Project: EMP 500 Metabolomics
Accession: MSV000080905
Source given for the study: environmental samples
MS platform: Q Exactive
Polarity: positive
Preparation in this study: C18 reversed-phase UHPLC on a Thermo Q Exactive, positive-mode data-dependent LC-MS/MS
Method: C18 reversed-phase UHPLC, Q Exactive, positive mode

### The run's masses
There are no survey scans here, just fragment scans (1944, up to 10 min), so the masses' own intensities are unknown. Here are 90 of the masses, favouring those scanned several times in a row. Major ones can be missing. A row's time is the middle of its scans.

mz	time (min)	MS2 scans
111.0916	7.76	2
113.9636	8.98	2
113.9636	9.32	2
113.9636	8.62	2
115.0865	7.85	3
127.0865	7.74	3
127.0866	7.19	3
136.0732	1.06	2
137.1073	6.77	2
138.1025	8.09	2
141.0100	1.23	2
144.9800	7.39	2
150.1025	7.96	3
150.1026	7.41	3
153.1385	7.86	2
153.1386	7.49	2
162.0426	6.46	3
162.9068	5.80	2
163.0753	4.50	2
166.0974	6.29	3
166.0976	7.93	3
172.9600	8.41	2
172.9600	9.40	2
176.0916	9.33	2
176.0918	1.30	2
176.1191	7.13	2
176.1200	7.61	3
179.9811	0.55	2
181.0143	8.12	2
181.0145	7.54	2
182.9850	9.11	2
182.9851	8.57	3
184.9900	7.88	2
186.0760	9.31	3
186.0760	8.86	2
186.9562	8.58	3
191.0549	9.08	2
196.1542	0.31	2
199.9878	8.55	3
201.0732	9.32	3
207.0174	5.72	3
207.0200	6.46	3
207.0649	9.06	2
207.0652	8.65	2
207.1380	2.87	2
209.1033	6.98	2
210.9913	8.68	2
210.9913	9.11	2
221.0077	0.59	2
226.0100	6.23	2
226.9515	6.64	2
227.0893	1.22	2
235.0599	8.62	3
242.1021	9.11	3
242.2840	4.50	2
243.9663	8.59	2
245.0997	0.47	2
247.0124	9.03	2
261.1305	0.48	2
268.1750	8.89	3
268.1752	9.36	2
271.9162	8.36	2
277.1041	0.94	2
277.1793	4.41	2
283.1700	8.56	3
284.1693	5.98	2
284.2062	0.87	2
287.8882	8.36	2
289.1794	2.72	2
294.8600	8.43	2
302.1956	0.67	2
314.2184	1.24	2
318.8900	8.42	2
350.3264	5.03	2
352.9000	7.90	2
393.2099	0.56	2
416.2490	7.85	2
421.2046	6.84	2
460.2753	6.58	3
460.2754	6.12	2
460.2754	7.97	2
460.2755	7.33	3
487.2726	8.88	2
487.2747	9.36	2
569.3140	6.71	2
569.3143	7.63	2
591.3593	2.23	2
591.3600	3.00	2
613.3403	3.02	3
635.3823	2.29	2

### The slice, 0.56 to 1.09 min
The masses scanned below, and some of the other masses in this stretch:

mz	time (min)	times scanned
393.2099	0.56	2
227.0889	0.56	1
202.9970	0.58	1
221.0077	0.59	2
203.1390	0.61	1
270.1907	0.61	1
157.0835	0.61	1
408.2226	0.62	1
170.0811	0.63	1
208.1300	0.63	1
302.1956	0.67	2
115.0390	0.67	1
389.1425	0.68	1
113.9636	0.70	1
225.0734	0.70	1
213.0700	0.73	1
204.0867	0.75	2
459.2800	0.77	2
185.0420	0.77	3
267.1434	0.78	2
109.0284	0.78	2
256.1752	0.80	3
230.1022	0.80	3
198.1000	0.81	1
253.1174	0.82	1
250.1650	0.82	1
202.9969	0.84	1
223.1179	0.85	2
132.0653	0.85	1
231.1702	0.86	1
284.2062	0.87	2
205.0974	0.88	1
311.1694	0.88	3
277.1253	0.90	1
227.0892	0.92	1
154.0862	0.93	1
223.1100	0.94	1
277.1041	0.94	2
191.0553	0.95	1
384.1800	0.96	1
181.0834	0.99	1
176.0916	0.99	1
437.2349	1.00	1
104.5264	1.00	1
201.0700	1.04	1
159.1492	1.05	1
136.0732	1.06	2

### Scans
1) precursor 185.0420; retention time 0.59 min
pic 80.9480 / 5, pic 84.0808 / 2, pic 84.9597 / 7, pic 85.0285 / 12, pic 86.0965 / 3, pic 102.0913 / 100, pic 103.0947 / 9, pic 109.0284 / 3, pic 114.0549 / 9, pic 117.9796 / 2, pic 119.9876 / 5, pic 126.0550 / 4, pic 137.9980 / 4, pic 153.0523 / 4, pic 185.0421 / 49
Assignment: Tentative composition C6H10NaO5+. A better scan would help confirm this. Some main peaks are unassigned, so the spectrum may be mixed.

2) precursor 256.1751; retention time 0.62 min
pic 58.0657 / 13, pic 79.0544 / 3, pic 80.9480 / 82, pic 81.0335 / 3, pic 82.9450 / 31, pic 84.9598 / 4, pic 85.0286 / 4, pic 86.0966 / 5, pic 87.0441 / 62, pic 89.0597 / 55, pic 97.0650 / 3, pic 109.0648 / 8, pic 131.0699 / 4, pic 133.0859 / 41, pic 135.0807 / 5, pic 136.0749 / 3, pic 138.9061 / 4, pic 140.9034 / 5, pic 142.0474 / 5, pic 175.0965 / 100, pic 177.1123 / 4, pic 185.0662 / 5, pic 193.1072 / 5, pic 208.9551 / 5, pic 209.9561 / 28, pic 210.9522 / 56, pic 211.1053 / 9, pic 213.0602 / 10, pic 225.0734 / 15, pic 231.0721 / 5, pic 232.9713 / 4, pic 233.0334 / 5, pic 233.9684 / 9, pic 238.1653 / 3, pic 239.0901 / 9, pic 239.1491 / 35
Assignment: [M+NH4]+ of C10H22O6; probably pentaethylene glycol, OCCOCCOCCOCCOCCO or a near isomer. Estimated probability 0.72. Likely class: Organooxygen compounds.
Assigned peaks: 239.1491: C10H23O6+ (loss of NH3); 193.1072: C8H17O5+; 177.1123: C8H17O4+; 175.0965: C8H15O4+; 135.0807: C9H11O+; 131.0699: C6H11O3+; 109.0648: C7H9O+; 89.0597: C4H9O2+; 87.0441: C4H7O2+
Ranked candidates for C10H22O6 [M+NH4]+: pentaethylene glycol, OCCOCCOCCOCCOCCO, p=0.41; something else, p=0.59

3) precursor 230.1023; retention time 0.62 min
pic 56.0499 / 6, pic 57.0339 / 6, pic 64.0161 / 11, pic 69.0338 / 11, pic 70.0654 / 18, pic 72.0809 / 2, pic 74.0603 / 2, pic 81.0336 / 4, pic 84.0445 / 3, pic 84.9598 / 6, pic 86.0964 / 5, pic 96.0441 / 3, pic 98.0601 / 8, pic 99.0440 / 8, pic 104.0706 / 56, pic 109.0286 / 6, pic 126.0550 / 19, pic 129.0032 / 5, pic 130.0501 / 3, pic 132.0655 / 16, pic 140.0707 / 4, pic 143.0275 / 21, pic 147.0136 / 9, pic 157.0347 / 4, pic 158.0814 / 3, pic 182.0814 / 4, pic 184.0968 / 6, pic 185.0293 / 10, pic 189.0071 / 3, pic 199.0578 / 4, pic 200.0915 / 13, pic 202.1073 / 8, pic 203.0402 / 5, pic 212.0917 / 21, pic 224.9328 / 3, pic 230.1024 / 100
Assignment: The ion is C10H16NO5+. Estimated probability 0.99.
Assigned peaks: 230.1024: C10H16NO5+ (precursor); 212.0917: C10H14NO4+ (loss of H2O); 202.1073: C9H16NO4+ (loss of CO); 200.0915: C9H14NO4+ (loss of CH2O); 184.0968: C9H14NO3+ (loss of CH2O2); 182.0814: C9H12NO3+ (loss of CH4O2); 158.0814: C7H12NO3+ (loss of C3H4O2); 140.0707: C7H10NO2+ (loss of C3H6O3); 132.0655: C5H10NO3+ (loss of C5H6O2); 130.0501: C5H8NO3+; 126.0550: C6H8NO2+; 109.0286: C6H5O2+; 104.0706: C4H10NO2+; 99.0440: C5H7O2+; 98.0601: C5H8NO+; 96.0441: C5H6NO+; 86.0964: C5H12N+; 84.0445: C4H6NO+; 81.0336: C5H5O+; 74.0603: C3H8NO+; 72.0809: C4H10N+; 70.0654: C4H8N+; 69.0338: C4H5O+; 57.0339: C3H5O+; 56.0499: C3H6N+

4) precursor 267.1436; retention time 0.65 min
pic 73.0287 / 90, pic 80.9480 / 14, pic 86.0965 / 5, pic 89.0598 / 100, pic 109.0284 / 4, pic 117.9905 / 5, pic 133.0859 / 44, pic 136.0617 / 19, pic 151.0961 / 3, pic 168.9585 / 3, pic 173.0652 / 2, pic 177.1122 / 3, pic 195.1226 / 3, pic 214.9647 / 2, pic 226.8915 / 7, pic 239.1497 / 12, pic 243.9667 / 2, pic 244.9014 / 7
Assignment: Likely formula C11H22O7 ([M+H]+, ion C11H23O7+). Estimated probability 0.96. Likely class: Carboxylic acids and derivatives.
Assigned peaks: 239.1497: C10H23O6+ (loss of CO); 109.0284: C6H5O2+; 89.0598: C4H9O2+; 73.0287: C3H5O2+
Ranked candidates for C11H22O7 [M+H]+: O=COCCOCCOCCOCCOCCO (in silico), p=0.22; something else, p=0.78

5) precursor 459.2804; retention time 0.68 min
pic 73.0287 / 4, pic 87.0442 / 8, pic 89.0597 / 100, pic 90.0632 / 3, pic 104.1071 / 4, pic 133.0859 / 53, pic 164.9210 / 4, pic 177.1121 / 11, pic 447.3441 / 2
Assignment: [M+H]+ of C20H42O11; best candidate, uncertain: decaethylene glycol, OCCOCCOCCOCCOCCOCCOCCOCCOCCOCCO. Estimated probability 0.67. Likely class: Organooxygen compounds.
Assigned peaks: 177.1121: C8H17O4+; 89.0597: C4H9O2+; 87.0442: C4H7O2+
Ranked candidates for C20H42O11 [M+H]+: decaethylene glycol, OCCOCCOCCOCCOCCOCCOCCOCCOCCOCCO, p=0.67; something else, p=0.33

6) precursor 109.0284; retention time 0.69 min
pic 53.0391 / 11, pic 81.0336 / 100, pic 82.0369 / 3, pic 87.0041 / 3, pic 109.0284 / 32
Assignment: The ion is C6H5O2+. May be an in-source fragment. Estimated probability 1.00.
Assigned peaks: 109.0284: C6H5O2+ (precursor); 81.0336: C5H5O+ (loss of CO); 53.0391: C4H5+ (loss of C2O2)

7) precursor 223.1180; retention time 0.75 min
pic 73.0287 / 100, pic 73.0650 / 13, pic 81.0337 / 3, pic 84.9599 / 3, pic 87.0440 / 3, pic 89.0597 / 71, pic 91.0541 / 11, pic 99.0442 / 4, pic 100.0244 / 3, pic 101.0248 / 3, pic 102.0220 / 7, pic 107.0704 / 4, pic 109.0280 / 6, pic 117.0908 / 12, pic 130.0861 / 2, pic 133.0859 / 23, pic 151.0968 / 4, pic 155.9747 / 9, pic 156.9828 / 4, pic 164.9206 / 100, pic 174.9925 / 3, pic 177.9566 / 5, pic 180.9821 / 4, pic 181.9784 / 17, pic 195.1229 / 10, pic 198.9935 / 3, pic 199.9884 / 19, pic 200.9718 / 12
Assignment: [M+H]+ of C9H18O6; best candidate, uncertain: 2-[2-[2-(2-hydroxyethoxy)ethoxy]ethoxy]ethyl formate, O=COCCOCCOCCOCCO. Estimated probability 0.69.
Assigned peaks: 195.1229: C8H19O5+ (loss of CO); 117.0908: C6H13O2+; 109.0280: C6H5O2+; 107.0704: C4H11O3+; 91.0541: C7H7+; 89.0597: C4H9O2+; 73.0650: C4H9O+; 73.0287: C3H5O2+
Ranked candidates for C9H18O6 [M+H]+: 2-[2-[2-(2-hydroxyethoxy)ethoxy]ethoxy]ethyl formate, O=COCCOCCOCCOCCO, p=0.69; something else, p=0.31

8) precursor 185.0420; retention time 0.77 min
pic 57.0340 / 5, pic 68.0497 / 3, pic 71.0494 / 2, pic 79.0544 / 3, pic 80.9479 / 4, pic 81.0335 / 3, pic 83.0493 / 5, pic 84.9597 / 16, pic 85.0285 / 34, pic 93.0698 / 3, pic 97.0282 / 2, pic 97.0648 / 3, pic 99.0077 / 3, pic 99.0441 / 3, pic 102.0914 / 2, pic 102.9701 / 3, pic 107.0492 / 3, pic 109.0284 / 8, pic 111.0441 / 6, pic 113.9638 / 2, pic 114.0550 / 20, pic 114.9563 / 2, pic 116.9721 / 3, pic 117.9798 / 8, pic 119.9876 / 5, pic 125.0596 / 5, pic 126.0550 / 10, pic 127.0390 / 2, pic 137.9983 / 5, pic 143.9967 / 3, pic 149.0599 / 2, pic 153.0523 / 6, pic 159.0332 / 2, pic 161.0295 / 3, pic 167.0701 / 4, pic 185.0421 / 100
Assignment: Tentative composition C6H10NaO5+. A better scan would help confirm this.

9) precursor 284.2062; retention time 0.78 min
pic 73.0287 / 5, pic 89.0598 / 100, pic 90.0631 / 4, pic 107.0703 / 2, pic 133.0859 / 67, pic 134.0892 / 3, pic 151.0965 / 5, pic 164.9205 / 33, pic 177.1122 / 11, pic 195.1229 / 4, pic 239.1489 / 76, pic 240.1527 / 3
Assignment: Likely formula C12H26O6 ([M+NH4]+, ion C12H30NO6+). Estimated probability 0.92. Likely class: Organooxygen compounds.
Assigned peaks: 239.1489: C10H23O6+ (loss of C2H7N); 151.0965: C6H15O4+; 89.0598: C4H9O2+; 73.0287: C3H5O2+
Ranked candidates for C12H26O6 [M+NH4]+: 3,6,9,12,15-Pentaoxaheptadecan-1-ol, CCOCCOCCOCCOCCOCCO, p=0.54; something else, p=0.46

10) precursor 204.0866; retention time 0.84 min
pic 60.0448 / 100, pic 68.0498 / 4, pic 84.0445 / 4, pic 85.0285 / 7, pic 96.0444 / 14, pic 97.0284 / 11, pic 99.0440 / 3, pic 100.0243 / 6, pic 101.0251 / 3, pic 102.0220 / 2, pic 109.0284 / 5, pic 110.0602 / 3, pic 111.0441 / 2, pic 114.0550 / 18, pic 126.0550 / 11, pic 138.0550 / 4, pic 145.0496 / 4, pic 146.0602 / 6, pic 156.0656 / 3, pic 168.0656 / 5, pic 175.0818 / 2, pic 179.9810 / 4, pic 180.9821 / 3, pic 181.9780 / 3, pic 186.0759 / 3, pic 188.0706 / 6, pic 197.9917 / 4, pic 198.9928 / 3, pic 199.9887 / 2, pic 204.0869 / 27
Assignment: The ion is C8H14NO5+. Estimated probability 1.00.
Assigned peaks: 204.0869: C8H14NO5+ (precursor); 168.0656: C8H10NO3+ (loss of 2 H2O); 126.0550: C6H8NO2+ (loss of C2H6O3); 114.0550: C5H8NO2+ (loss of C3H6O3); 109.0284: C6H5O2+; 97.0284: C5H5O2+; 96.0444: C5H6NO+; 85.0285: C4H5O2+; 84.0445: C4H6NO+; 60.0448: C2H6NO+

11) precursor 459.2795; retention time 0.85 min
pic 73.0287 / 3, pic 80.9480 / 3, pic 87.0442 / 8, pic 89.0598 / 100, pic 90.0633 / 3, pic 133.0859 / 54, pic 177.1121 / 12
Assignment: [M+H]+ of C20H42O11; best candidate, uncertain: decaethylene glycol, OCCOCCOCCOCCOCCOCCOCCOCCOCCOCCO. Estimated probability 0.67. Likely class: Organooxygen compounds.
Assigned peaks: 177.1121: C8H17O4+; 89.0598: C4H9O2+; 87.0442: C4H7O2+
Ranked candidates for C20H42O11 [M+H]+: decaethylene glycol, OCCOCCOCCOCCOCCOCCOCCOCCOCCOCCO, p=0.67; something else, p=0.33

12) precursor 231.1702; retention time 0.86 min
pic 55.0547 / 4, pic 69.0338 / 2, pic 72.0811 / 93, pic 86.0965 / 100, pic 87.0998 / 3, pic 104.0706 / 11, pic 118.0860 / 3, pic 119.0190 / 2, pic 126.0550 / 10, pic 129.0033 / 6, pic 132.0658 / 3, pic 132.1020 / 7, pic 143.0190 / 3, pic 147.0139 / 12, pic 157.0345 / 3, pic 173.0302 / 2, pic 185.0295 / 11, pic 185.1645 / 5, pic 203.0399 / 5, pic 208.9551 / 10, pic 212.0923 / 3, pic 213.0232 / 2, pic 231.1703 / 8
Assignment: Formula C11H22N2O3, ion [M+H]+. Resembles ValylIsoleucine (CCC(C)C(NC(=O)C(N)C(C)C)C(=O)O) but not peak for peak; possibly an isomer. Could also be Leucylvaline (CC(C)CC(N)C(=O)NC(C(=O)O)C(C)C). Class: Organic acids and derivatives / Carboxylic acids and derivatives.
Assigned peaks: 231.1703: C11H23N2O3+ (precursor); 185.1645: C10H21N2O+ (loss of CH2O2); 132.1020: C6H14NO2+ (loss of C5H9NO); 86.0965: C5H12N+; 72.0811: C4H10N+; 55.0547: C4H7+

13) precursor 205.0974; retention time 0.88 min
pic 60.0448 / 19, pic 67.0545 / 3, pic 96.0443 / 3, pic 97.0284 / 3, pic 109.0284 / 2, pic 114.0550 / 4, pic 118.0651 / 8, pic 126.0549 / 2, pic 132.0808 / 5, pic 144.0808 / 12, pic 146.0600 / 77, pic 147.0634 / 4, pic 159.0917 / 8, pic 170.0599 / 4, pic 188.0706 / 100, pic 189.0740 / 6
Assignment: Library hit: Tryptophan; C11H12N2O2; [M+H]+; NC(Cc1c[nH]c2ccccc12)C(=O)O. Ambiguous: O=C(O)CNCc1c[nH]c2ccccc12 fits too. Compound class: Organoheterocyclic compounds / Indoles and derivatives.
Assigned peaks: 188.0706: C11H10NO2+ (loss of NH3); 170.0599: C11H8NO+ (loss of H2O + NH3); 159.0917: C10H11N2+ (loss of CH2O2); 146.0600: C9H8NO+ (loss of C2H5NO); 144.0808: C10H10N+ (loss of CH3NO2); 132.0808: C9H10N+ (loss of C2H3NO2); 118.0651: C8H8N+ (loss of C3H5NO2)

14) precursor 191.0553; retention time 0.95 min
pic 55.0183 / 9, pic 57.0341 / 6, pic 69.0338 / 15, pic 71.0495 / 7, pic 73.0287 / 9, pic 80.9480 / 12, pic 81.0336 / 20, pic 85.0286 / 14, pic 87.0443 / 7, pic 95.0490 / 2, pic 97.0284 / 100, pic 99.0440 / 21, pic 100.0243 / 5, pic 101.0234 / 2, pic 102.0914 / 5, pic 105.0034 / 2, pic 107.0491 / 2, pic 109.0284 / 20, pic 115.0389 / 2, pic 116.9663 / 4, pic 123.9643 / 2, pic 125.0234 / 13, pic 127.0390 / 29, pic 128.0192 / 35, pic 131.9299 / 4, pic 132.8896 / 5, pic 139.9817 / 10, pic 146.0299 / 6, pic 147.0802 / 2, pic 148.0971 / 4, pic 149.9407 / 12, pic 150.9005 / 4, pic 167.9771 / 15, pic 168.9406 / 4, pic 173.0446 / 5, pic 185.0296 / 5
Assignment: The ion is C7H11O6+. Estimated probability 0.99.
Assigned peaks: 173.0446: C7H9O5+ (loss of H2O); 127.0390: C6H7O3+ (loss of CH2O2 + H2O); 125.0234: C6H5O3+; 109.0284: C6H5O2+; 99.0440: C5H7O2+ (loss of C2H4O4); 97.0284: C5H5O2+ (loss of C2H6O4); 87.0443: C4H7O2+; 85.0286: C4H5O2+; 81.0336: C5H5O+; 73.0287: C3H5O2+; 71.0495: C4H7O+; 69.0338: C4H5O+; 57.0341: C3H5O+; 55.0183: C3H3O+

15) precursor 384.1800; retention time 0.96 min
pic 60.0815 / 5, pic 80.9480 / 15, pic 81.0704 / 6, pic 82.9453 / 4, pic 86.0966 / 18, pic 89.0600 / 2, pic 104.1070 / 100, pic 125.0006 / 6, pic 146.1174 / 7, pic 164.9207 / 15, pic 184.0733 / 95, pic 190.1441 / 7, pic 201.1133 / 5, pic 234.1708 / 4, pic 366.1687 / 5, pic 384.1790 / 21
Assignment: A weak lead: LPC 7:1;O, C15H30NO8P, [M+H]+. Estimated probability 0.82.
Assigned peaks: 384.1790: C15H31NO8P+ (precursor); 366.1687: C15H29NO7P+ (loss of H2O); 190.1441: C9H20NO3+; 184.0733: C5H15NO4P+; 146.1174: C7H16NO2+; 125.0006: C2H6O4P+; 104.1070: C5H14NO+; 86.0966: C5H12N+; 81.0704: C6H9+; 60.0815: C3H10N+

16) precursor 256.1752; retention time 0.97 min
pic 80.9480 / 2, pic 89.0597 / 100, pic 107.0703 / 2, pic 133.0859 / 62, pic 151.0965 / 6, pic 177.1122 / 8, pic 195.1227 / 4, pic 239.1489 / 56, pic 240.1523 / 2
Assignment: pentaethylene glycol, OCCOCCOCCOCCOCCO; C10H22O6, [M+NH4]+. No standard was run. Estimated probability 0.91. Likely class: Organooxygen compounds.
Assigned peaks: 239.1489: C10H23O6+ (loss of NH3); 177.1122: C8H17O4+ (piece *CCOCCOCCOCCO); 151.0965: C6H15O4+ (piece *OCCOCCOCCO); 89.0597: C4H9O2+ (piece *CCOCCO)
Ranked candidates for C10H22O6 [M+NH4]+: pentaethylene glycol, OCCOCCOCCOCCOCCO, p=0.91; something else, p=0.09

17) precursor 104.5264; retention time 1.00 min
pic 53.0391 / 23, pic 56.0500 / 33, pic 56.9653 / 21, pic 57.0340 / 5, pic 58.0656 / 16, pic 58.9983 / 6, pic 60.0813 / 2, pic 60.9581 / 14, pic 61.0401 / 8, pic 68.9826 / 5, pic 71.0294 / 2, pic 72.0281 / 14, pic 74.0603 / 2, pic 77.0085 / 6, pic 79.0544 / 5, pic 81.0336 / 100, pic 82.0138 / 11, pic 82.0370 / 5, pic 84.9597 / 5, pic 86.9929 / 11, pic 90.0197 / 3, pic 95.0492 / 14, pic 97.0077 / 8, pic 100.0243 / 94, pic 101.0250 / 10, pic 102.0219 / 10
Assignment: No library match. No confident formula.

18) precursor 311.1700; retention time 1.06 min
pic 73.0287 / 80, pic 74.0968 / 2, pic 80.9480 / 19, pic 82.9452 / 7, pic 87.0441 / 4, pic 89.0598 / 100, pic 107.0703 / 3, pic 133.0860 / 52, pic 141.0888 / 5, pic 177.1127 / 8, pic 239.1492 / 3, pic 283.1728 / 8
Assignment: Likely formula C13H26O8 ([M+H]+, ion C13H27O8+). Estimated probability 0.97. Likely class: Carboxylic acids and derivatives.
Assigned peaks: 177.1127: C8H17O4+; 89.0598: C4H9O2+; 87.0441: C4H7O2+; 73.0287: C3H5O2+
Ranked candidates for C13H26O8 [M+H]+: O=COCCOCCOCCOCCOCCOCCO, p=0.58; O=C(O)CCOCCOCCOCCOCCOCCO, p=0.03; something else, p=0.39

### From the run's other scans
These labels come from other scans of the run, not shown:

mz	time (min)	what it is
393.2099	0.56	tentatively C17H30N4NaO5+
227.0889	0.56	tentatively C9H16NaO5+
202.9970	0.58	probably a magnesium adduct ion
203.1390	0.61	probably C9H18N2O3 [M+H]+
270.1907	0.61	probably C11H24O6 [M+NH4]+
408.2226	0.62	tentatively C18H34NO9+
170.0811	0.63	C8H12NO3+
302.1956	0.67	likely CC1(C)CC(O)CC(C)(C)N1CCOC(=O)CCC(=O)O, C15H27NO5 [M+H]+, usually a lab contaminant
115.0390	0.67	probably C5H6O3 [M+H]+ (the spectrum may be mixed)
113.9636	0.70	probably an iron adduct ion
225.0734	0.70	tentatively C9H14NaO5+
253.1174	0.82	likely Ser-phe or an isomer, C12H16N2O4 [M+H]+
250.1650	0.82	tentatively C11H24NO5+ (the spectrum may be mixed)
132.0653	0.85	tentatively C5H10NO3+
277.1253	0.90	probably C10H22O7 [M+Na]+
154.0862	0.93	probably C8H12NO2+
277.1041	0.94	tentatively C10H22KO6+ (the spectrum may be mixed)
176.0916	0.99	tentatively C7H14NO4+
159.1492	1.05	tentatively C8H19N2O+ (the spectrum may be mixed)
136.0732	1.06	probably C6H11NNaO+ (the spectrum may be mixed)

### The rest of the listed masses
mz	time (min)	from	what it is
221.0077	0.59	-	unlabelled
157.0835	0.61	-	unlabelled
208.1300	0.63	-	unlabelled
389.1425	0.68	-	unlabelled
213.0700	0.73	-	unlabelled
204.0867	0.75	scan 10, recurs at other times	C8H14NO5+ (perhaps background, or a peak's tail)
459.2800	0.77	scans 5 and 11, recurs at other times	tentatively decaethylene glycol, C20H42O11 [M+H]+, usually a lab contaminant (perhaps background, or a peak's tail)
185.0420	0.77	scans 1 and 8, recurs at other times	tentatively C6H10NaO5+ (the spectrum may be mixed) (perhaps background, or a peak's tail)
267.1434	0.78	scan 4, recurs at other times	probably C11H22O7 [M+H]+ (perhaps background, or a peak's tail)
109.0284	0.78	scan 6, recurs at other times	C6H5O2+ (perhaps background, or a peak's tail)
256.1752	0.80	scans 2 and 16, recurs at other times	likely pentaethylene glycol or an isomer, C10H22O6 [M+NH4]+, usually a lab contaminant (perhaps background, or a peak's tail)
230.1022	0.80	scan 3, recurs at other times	C10H16NO5+ (perhaps background, or a peak's tail)
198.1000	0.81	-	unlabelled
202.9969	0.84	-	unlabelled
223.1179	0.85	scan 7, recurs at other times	tentatively 2-[2-[2-(2-hydroxyethoxy)ethoxy]ethoxy]ethyl formate, C9H18O6 [M+H]+, usually a lab contaminant (perhaps background, or a peak's tail)
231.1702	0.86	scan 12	tentatively ValylIsoleucine or an isomer, C11H22N2O3 [M+H]+
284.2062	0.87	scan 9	probably C12H26O6 [M+NH4]+
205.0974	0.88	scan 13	putatively Tryptophan or an isomer, C11H12N2O2 [M+H]+
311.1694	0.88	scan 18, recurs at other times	probably C13H26O8 [M+H]+ (perhaps background, or a peak's tail)
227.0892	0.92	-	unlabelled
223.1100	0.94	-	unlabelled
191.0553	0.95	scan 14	C7H11O6+
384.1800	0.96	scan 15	tentatively LPC 7:1;O, C15H30NO8P [M+H]+
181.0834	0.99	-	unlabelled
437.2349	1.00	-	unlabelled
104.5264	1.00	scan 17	unlabelled
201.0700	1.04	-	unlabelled